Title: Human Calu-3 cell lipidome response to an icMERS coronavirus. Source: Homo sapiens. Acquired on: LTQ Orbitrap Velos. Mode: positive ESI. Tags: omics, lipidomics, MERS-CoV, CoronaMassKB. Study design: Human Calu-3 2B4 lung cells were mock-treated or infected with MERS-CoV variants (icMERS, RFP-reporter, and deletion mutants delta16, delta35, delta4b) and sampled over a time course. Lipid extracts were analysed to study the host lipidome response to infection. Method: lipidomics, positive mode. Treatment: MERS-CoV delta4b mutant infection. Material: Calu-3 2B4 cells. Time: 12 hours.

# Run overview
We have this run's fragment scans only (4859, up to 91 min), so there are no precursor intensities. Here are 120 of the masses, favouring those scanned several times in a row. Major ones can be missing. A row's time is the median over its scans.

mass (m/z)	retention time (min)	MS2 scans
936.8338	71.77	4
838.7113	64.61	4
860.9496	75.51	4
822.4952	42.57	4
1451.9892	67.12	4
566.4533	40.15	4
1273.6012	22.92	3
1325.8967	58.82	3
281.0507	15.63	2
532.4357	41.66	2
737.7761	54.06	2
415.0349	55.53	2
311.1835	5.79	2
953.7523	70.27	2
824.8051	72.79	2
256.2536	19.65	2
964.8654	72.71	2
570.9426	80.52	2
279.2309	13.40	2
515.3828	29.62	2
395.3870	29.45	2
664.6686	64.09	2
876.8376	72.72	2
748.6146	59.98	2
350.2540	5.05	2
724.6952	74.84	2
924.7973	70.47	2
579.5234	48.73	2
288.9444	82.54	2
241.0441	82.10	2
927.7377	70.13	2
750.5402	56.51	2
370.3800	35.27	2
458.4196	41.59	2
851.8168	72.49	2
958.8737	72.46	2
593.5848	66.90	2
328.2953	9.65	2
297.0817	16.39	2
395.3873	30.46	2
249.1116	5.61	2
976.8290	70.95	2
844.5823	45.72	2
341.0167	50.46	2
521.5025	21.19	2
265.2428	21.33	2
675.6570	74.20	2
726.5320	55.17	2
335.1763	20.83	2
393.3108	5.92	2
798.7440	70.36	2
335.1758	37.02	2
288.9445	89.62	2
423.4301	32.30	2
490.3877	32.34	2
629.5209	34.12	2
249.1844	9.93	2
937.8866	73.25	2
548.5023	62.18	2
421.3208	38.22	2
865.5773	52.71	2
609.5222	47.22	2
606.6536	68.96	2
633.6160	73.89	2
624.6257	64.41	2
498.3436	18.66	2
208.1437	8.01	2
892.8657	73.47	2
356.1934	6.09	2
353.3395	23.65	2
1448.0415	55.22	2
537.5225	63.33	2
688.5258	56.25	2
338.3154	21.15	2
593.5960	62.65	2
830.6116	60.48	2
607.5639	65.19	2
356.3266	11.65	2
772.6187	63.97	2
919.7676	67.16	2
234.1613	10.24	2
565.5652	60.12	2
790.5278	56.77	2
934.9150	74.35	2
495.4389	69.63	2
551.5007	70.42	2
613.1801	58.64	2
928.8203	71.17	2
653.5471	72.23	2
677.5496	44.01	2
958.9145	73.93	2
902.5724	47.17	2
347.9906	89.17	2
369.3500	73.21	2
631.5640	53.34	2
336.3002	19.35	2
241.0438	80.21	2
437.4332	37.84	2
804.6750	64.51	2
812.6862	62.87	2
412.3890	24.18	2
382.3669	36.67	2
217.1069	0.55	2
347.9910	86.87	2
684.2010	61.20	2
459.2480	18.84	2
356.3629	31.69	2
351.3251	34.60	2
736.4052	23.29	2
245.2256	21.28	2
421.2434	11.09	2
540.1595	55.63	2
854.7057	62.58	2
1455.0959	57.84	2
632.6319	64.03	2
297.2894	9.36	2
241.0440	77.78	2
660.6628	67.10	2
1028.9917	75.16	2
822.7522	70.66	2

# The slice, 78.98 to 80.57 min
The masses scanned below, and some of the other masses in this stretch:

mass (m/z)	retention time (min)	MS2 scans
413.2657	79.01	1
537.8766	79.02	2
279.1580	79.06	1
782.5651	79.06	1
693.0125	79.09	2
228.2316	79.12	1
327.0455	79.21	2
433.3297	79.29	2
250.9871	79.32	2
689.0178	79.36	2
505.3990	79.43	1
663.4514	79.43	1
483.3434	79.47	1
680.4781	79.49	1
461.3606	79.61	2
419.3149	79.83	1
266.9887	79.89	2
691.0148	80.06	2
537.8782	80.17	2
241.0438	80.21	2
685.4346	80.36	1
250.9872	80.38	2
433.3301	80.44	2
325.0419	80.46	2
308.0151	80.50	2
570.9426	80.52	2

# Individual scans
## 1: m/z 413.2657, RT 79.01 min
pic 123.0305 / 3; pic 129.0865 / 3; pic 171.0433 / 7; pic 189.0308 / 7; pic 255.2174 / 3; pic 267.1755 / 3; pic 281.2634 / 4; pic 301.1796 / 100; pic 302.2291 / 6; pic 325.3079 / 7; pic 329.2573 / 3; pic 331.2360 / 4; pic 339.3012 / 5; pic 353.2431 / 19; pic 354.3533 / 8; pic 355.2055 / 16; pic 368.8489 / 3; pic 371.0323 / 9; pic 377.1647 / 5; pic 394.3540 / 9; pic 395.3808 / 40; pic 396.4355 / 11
Tentative composition C24H38NaO4+. This scan alone may not settle the call. (p = 0.82).
Possible structures for C24H38O4 [M+Na]+ (probability):
  Diisooctyl phthalate, CC(C)CCCCCOC(=O)c1ccccc1C(=O)OCCCCCC(C)C (0.06)
  Dioctyl Phthalate, CCCCCCCCOC(=O)c1ccccc1C(=O)OCCCCCCCC (0.05)
  something else (0.89)
Assigned peaks:
  171.0433 C11H7O2+
  301.1796 C19H25O3+

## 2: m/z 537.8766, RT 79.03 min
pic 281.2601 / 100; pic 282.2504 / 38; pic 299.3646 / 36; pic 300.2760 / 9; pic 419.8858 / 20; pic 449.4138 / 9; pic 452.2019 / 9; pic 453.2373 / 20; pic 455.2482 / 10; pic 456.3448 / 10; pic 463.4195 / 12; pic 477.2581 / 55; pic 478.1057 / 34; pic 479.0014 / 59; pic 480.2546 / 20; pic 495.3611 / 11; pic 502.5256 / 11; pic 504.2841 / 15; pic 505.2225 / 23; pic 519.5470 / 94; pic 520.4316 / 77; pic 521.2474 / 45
Likely inorganic or metal-containing ion. This scan alone may not settle the call. (p = 0.78)

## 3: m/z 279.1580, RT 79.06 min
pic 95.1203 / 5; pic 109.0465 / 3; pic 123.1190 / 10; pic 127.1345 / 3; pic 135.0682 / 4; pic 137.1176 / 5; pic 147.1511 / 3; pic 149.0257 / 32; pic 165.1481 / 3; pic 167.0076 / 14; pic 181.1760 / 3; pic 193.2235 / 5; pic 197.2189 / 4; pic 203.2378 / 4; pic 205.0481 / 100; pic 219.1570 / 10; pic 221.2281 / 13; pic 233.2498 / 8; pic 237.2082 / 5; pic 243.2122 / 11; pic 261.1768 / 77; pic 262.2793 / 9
Ion formula C16H23O4+; adduct and structure open. This scan alone may not settle the call. Some main peaks are unassigned, so the spectrum may be mixed.

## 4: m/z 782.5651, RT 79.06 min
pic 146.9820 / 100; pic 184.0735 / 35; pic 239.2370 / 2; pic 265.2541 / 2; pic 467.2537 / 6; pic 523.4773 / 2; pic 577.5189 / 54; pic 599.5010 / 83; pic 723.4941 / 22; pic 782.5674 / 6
[M+Na]+ of PC 34:1, C42H82NO8P. (p = 0.97).
Assigned peaks:
  146.9820 C2H5NaO4P+
  467.2537 C23H41NaO6P+
  723.4941 C39H73NaO8P+ (loss of C3H9N)
  782.5674 C42H82NNaO8P+ precursor

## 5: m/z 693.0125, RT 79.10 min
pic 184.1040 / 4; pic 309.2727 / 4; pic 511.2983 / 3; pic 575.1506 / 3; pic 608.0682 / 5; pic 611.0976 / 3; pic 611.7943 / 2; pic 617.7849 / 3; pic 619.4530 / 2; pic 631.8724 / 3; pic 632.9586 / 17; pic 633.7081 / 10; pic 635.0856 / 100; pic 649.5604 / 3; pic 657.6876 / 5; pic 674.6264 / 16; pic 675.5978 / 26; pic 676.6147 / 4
Likely inorganic or metal-containing ion. This scan alone may not settle the call. (p = 0.78)

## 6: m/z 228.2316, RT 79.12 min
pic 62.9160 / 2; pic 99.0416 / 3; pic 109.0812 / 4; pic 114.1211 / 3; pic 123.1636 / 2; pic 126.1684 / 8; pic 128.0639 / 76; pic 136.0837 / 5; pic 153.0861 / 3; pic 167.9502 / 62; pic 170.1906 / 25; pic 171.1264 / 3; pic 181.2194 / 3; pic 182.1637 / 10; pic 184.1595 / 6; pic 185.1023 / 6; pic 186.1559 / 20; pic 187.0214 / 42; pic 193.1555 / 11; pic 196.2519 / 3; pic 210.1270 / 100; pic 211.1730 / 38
Tentative composition C14H30NO+. Some main peaks are unassigned, so the spectrum may be mixed.

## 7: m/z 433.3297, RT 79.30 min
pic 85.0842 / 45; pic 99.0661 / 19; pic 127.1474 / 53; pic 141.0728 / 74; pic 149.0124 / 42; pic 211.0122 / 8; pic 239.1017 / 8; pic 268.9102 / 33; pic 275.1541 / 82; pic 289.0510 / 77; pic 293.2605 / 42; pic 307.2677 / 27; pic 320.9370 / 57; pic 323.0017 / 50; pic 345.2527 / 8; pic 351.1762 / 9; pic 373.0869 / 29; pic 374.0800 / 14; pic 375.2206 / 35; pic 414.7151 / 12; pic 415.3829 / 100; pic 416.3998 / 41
Tentative composition C27H45O4+. Some main peaks are unassigned, so the spectrum may be mixed.

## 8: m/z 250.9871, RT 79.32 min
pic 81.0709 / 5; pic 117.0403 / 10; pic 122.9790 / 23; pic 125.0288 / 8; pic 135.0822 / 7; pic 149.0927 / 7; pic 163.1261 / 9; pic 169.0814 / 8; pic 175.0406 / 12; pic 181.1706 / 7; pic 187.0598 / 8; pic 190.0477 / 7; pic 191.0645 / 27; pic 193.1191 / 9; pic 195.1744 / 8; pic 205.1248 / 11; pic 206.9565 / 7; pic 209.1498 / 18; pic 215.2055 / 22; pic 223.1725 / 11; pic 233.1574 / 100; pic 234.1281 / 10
Likely inorganic or metal-containing ion. This scan alone may not settle the call. (p = 0.78)

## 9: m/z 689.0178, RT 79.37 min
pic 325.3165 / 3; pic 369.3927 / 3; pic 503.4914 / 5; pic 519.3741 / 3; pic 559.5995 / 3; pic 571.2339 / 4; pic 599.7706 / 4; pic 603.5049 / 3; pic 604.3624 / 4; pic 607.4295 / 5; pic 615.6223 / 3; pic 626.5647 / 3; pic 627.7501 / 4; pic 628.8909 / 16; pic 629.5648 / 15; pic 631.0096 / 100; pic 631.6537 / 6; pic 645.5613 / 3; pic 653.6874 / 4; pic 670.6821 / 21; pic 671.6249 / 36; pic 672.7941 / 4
Likely inorganic or metal-containing ion. This scan alone may not settle the call. (p = 0.78)

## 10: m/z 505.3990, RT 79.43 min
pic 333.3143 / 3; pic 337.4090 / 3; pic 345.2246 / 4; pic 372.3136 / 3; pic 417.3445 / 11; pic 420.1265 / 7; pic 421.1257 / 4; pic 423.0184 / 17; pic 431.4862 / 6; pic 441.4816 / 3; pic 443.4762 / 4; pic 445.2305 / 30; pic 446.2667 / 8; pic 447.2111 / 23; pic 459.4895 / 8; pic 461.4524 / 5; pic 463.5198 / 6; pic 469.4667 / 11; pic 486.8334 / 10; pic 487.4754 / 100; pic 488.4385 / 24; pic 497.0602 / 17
Tentative composition C30H53N2O4+. This scan alone may not settle the call. Some main peaks are unassigned, so the spectrum may be mixed.

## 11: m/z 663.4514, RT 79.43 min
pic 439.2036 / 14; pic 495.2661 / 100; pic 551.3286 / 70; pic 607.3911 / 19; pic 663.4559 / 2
Tentatively Tris(2,4-di-tert-butylphenyl)phosphate, CC(C)(C)c1ccc(OP(=O)(Oc2ccc(C(C)(C)C)cc2C(C)(C)C)Oc2ccc(C(C)(C)C)cc2C(C)(C)C)c(C(C)(C)C)c1 (C42H63O4P, [M+H]+). (p = 0.54). Likely class: Organic phosphoric acids and derivatives.
Possible structures for C42H63O4P [M+H]+ (probability):
  Tris(2,4-di-tert-butylphenyl)phosphate, CC(C)(C)c1ccc(OP(=O)(Oc2ccc(C(C)(C)C)cc2C(C)(C)C)Oc2ccc(C(C)(C)C)cc2C(C)(C)C)c(C(C)(C)C)c1 (0.54)
  tris(3,5-ditert-butylphenyl) phosphate, CC(C)(C)c1cc(OP(=O)(Oc2cc(C(C)(C)C)cc(C(C)(C)C)c2)Oc2cc(C(C)(C)C)cc(C(C)(C)C)c2)cc(C(C)(C)C)c1 (0.04)
  something else (0.42)
Assigned peaks:
  439.2036 C26H32O4P+
  495.2661 C30H40O4P+ (loss of C12H24)
  551.3286 C34H48O4P+ (loss of C8H16)
  607.3911 C38H56O4P+ (loss of C4H8)
  663.4559 C42H64O4P+ precursor

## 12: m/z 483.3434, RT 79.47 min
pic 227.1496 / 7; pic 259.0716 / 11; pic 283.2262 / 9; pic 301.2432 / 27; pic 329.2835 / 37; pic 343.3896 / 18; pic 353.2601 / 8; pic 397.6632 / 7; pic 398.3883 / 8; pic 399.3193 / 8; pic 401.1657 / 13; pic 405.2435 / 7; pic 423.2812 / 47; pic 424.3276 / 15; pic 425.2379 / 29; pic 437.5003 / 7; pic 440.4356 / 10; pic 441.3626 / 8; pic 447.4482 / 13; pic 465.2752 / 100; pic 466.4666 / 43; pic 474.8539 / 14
Ion formula C29H48NaO4+; adduct and structure open. This scan alone may not settle the call.

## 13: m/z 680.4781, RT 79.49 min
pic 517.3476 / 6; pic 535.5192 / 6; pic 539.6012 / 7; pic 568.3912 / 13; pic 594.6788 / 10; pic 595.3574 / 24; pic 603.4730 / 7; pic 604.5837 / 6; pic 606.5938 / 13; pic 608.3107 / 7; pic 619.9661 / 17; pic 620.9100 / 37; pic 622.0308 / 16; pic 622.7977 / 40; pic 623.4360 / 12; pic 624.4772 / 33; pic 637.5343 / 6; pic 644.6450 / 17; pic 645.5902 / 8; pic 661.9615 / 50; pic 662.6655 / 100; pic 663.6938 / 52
Ion formula C42H67NO4P+; adduct and structure open. Another ion of the same compound would help confirm this.

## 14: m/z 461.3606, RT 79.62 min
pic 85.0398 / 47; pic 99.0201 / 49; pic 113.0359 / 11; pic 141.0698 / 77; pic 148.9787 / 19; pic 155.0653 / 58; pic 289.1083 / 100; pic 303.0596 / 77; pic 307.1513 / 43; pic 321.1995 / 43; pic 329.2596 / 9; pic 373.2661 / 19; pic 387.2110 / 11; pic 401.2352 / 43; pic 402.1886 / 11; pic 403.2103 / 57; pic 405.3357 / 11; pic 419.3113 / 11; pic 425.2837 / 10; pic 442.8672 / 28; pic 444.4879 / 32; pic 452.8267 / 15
Tentative composition C29H49O4+. This scan alone may not settle the call. Some main peaks are unassigned, so the spectrum may be mixed.

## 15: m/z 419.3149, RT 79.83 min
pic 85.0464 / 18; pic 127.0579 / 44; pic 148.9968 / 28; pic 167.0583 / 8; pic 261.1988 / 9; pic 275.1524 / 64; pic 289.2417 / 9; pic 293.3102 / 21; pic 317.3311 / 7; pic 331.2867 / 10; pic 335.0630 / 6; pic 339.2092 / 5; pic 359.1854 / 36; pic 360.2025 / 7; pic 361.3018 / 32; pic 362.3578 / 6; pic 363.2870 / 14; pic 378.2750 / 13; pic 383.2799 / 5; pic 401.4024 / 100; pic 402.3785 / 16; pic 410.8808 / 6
Tentative composition C26H43O4+. This scan alone may not settle the call. Some main peaks are unassigned, so the spectrum may be mixed.

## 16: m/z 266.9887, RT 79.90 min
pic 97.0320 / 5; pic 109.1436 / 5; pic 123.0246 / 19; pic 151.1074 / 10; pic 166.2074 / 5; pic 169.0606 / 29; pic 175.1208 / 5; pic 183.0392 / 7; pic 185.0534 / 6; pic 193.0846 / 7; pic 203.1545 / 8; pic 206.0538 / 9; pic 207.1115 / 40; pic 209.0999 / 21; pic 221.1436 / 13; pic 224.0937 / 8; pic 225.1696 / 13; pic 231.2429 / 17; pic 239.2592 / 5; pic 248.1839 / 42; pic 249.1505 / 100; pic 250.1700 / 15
Likely inorganic or metal-containing ion. This scan alone may not settle the call. (p = 0.78)

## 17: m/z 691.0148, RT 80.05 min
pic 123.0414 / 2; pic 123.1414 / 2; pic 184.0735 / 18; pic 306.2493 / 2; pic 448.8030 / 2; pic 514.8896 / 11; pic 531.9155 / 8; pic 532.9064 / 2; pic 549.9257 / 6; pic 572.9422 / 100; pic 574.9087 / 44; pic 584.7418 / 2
Likely inorganic or metal-containing ion. (p = 0.80)

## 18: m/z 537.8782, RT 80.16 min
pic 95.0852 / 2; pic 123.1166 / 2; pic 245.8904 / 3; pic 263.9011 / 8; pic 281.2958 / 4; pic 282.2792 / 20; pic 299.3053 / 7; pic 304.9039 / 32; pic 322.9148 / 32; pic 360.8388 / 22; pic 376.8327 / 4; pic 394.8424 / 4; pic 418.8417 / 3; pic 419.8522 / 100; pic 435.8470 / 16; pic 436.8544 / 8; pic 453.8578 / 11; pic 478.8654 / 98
Likely inorganic or metal-containing ion. (p = 0.80)

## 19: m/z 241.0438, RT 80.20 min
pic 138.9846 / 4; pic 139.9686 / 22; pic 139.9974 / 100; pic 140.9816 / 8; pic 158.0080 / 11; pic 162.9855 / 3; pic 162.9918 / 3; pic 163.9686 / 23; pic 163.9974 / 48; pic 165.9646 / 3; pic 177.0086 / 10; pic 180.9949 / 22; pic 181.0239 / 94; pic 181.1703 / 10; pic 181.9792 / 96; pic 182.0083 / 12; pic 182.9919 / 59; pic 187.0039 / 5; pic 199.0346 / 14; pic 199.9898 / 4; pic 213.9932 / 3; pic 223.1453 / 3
Mass differences fit C2H2O to 199.0346, C2H4O2 to 181.0239.

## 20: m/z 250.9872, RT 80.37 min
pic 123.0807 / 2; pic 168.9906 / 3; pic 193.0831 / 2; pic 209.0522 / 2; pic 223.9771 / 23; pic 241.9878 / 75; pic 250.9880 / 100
Likely inorganic or metal-containing ion. (p = 0.80)

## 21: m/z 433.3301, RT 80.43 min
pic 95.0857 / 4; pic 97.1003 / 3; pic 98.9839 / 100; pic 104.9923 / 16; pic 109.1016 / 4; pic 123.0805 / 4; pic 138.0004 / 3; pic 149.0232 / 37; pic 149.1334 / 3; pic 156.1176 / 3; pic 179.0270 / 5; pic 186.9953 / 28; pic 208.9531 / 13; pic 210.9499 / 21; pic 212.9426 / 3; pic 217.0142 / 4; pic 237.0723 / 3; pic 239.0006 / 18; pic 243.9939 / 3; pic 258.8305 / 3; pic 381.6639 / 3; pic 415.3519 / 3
Tentative composition C27H45O4+. This scan alone may not settle the call. Some main peaks are unassigned, so the spectrum may be mixed.

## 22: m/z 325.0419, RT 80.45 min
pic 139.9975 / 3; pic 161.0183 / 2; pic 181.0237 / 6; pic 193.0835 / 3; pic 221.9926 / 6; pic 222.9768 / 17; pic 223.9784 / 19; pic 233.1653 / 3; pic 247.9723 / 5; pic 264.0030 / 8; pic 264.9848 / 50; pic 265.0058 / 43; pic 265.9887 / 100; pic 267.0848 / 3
Probably not a sample metabolite as such: calcium adduct ion, CaC16H15NO2S+. (p = 0.63)

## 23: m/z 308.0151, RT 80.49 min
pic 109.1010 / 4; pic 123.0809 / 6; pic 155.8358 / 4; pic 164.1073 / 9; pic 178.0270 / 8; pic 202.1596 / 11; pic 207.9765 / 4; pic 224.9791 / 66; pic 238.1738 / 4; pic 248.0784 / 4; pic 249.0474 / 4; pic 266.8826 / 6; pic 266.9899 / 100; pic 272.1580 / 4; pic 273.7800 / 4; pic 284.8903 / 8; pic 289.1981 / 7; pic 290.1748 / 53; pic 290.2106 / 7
No annotation.

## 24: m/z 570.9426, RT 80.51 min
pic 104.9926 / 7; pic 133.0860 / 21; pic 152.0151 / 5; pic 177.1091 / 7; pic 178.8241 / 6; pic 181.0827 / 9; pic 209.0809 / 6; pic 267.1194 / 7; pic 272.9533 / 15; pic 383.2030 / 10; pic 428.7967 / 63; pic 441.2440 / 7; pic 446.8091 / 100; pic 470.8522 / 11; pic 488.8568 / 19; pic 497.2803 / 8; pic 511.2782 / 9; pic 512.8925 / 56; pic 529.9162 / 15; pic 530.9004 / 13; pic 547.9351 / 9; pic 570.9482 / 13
Likely inorganic or metal-containing ion. (p = 0.80)

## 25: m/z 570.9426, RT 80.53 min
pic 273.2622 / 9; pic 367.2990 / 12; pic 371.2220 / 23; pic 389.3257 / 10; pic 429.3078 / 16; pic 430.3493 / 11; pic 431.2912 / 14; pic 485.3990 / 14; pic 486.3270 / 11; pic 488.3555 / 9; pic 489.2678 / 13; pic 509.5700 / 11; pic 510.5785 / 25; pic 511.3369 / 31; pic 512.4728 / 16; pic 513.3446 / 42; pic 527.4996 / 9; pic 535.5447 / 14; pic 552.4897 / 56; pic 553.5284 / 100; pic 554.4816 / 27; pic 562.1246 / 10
Likely inorganic or metal-containing ion. This scan alone may not settle the call. (p = 0.78)

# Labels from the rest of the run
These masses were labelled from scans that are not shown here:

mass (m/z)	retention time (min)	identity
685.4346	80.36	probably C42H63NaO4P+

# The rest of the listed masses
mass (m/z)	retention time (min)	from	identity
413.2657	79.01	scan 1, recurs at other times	tentatively C24H38NaO4+ (perhaps background, or a peak's tail)
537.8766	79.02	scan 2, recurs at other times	probably an inorganic or metal-containing ion (perhaps background, or a peak's tail)
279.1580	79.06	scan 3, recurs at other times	probably C16H23O4+ (the spectrum may be mixed) (perhaps background, or a peak's tail)
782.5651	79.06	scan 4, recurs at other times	PC 34:1, C42H82NO8P [M+Na]+ (perhaps background, or a peak's tail)
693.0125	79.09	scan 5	probably an inorganic or metal-containing ion
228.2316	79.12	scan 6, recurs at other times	tentatively C14H30NO+ (the spectrum may be mixed) (perhaps background, or a peak's tail)
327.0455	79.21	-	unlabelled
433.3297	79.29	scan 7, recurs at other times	tentatively C27H45O4+ (the spectrum may be mixed) (perhaps background, or a peak's tail)
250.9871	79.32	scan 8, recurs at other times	probably an inorganic or metal-containing ion (perhaps background, or a peak's tail)
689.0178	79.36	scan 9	probably an inorganic or metal-containing ion
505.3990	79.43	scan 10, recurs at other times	tentatively C30H53N2O4+ (the spectrum may be mixed) (perhaps background, or a peak's tail)
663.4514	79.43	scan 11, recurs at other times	tentatively Tris(2,4-di-tert-butylphenyl)phosphate, C42H63O4P [M+H]+, usually a lab contaminant (perhaps background, or a peak's tail)
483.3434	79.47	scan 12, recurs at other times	probably C29H48NaO4+ (perhaps background, or a peak's tail)
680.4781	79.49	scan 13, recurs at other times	probably C42H67NO4P+ (perhaps background, or a peak's tail)
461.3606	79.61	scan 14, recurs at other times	tentatively C29H49O4+ (the spectrum may be mixed) (perhaps background, or a peak's tail)
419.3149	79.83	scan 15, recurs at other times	tentatively C26H43O4+ (the spectrum may be mixed) (perhaps background, or a peak's tail)
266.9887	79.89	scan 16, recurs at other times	probably an inorganic or metal-containing ion (perhaps background, or a peak's tail)
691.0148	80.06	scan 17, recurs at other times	probably an inorganic or metal-containing ion (perhaps background, or a peak's tail)
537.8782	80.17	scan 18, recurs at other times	probably an inorganic or metal-containing ion (perhaps background, or a peak's tail)
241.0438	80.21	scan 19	unlabelled
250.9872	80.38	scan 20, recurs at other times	probably an inorganic or metal-containing ion (perhaps background, or a peak's tail)
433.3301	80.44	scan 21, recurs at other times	tentatively C27H45O4+ (the spectrum may be mixed) (perhaps background, or a peak's tail)
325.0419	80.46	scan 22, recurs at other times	probably a calcium adduct ion (perhaps background, or a peak's tail)
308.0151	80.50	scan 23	unlabelled
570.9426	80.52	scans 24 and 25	probably an inorganic or metal-containing ion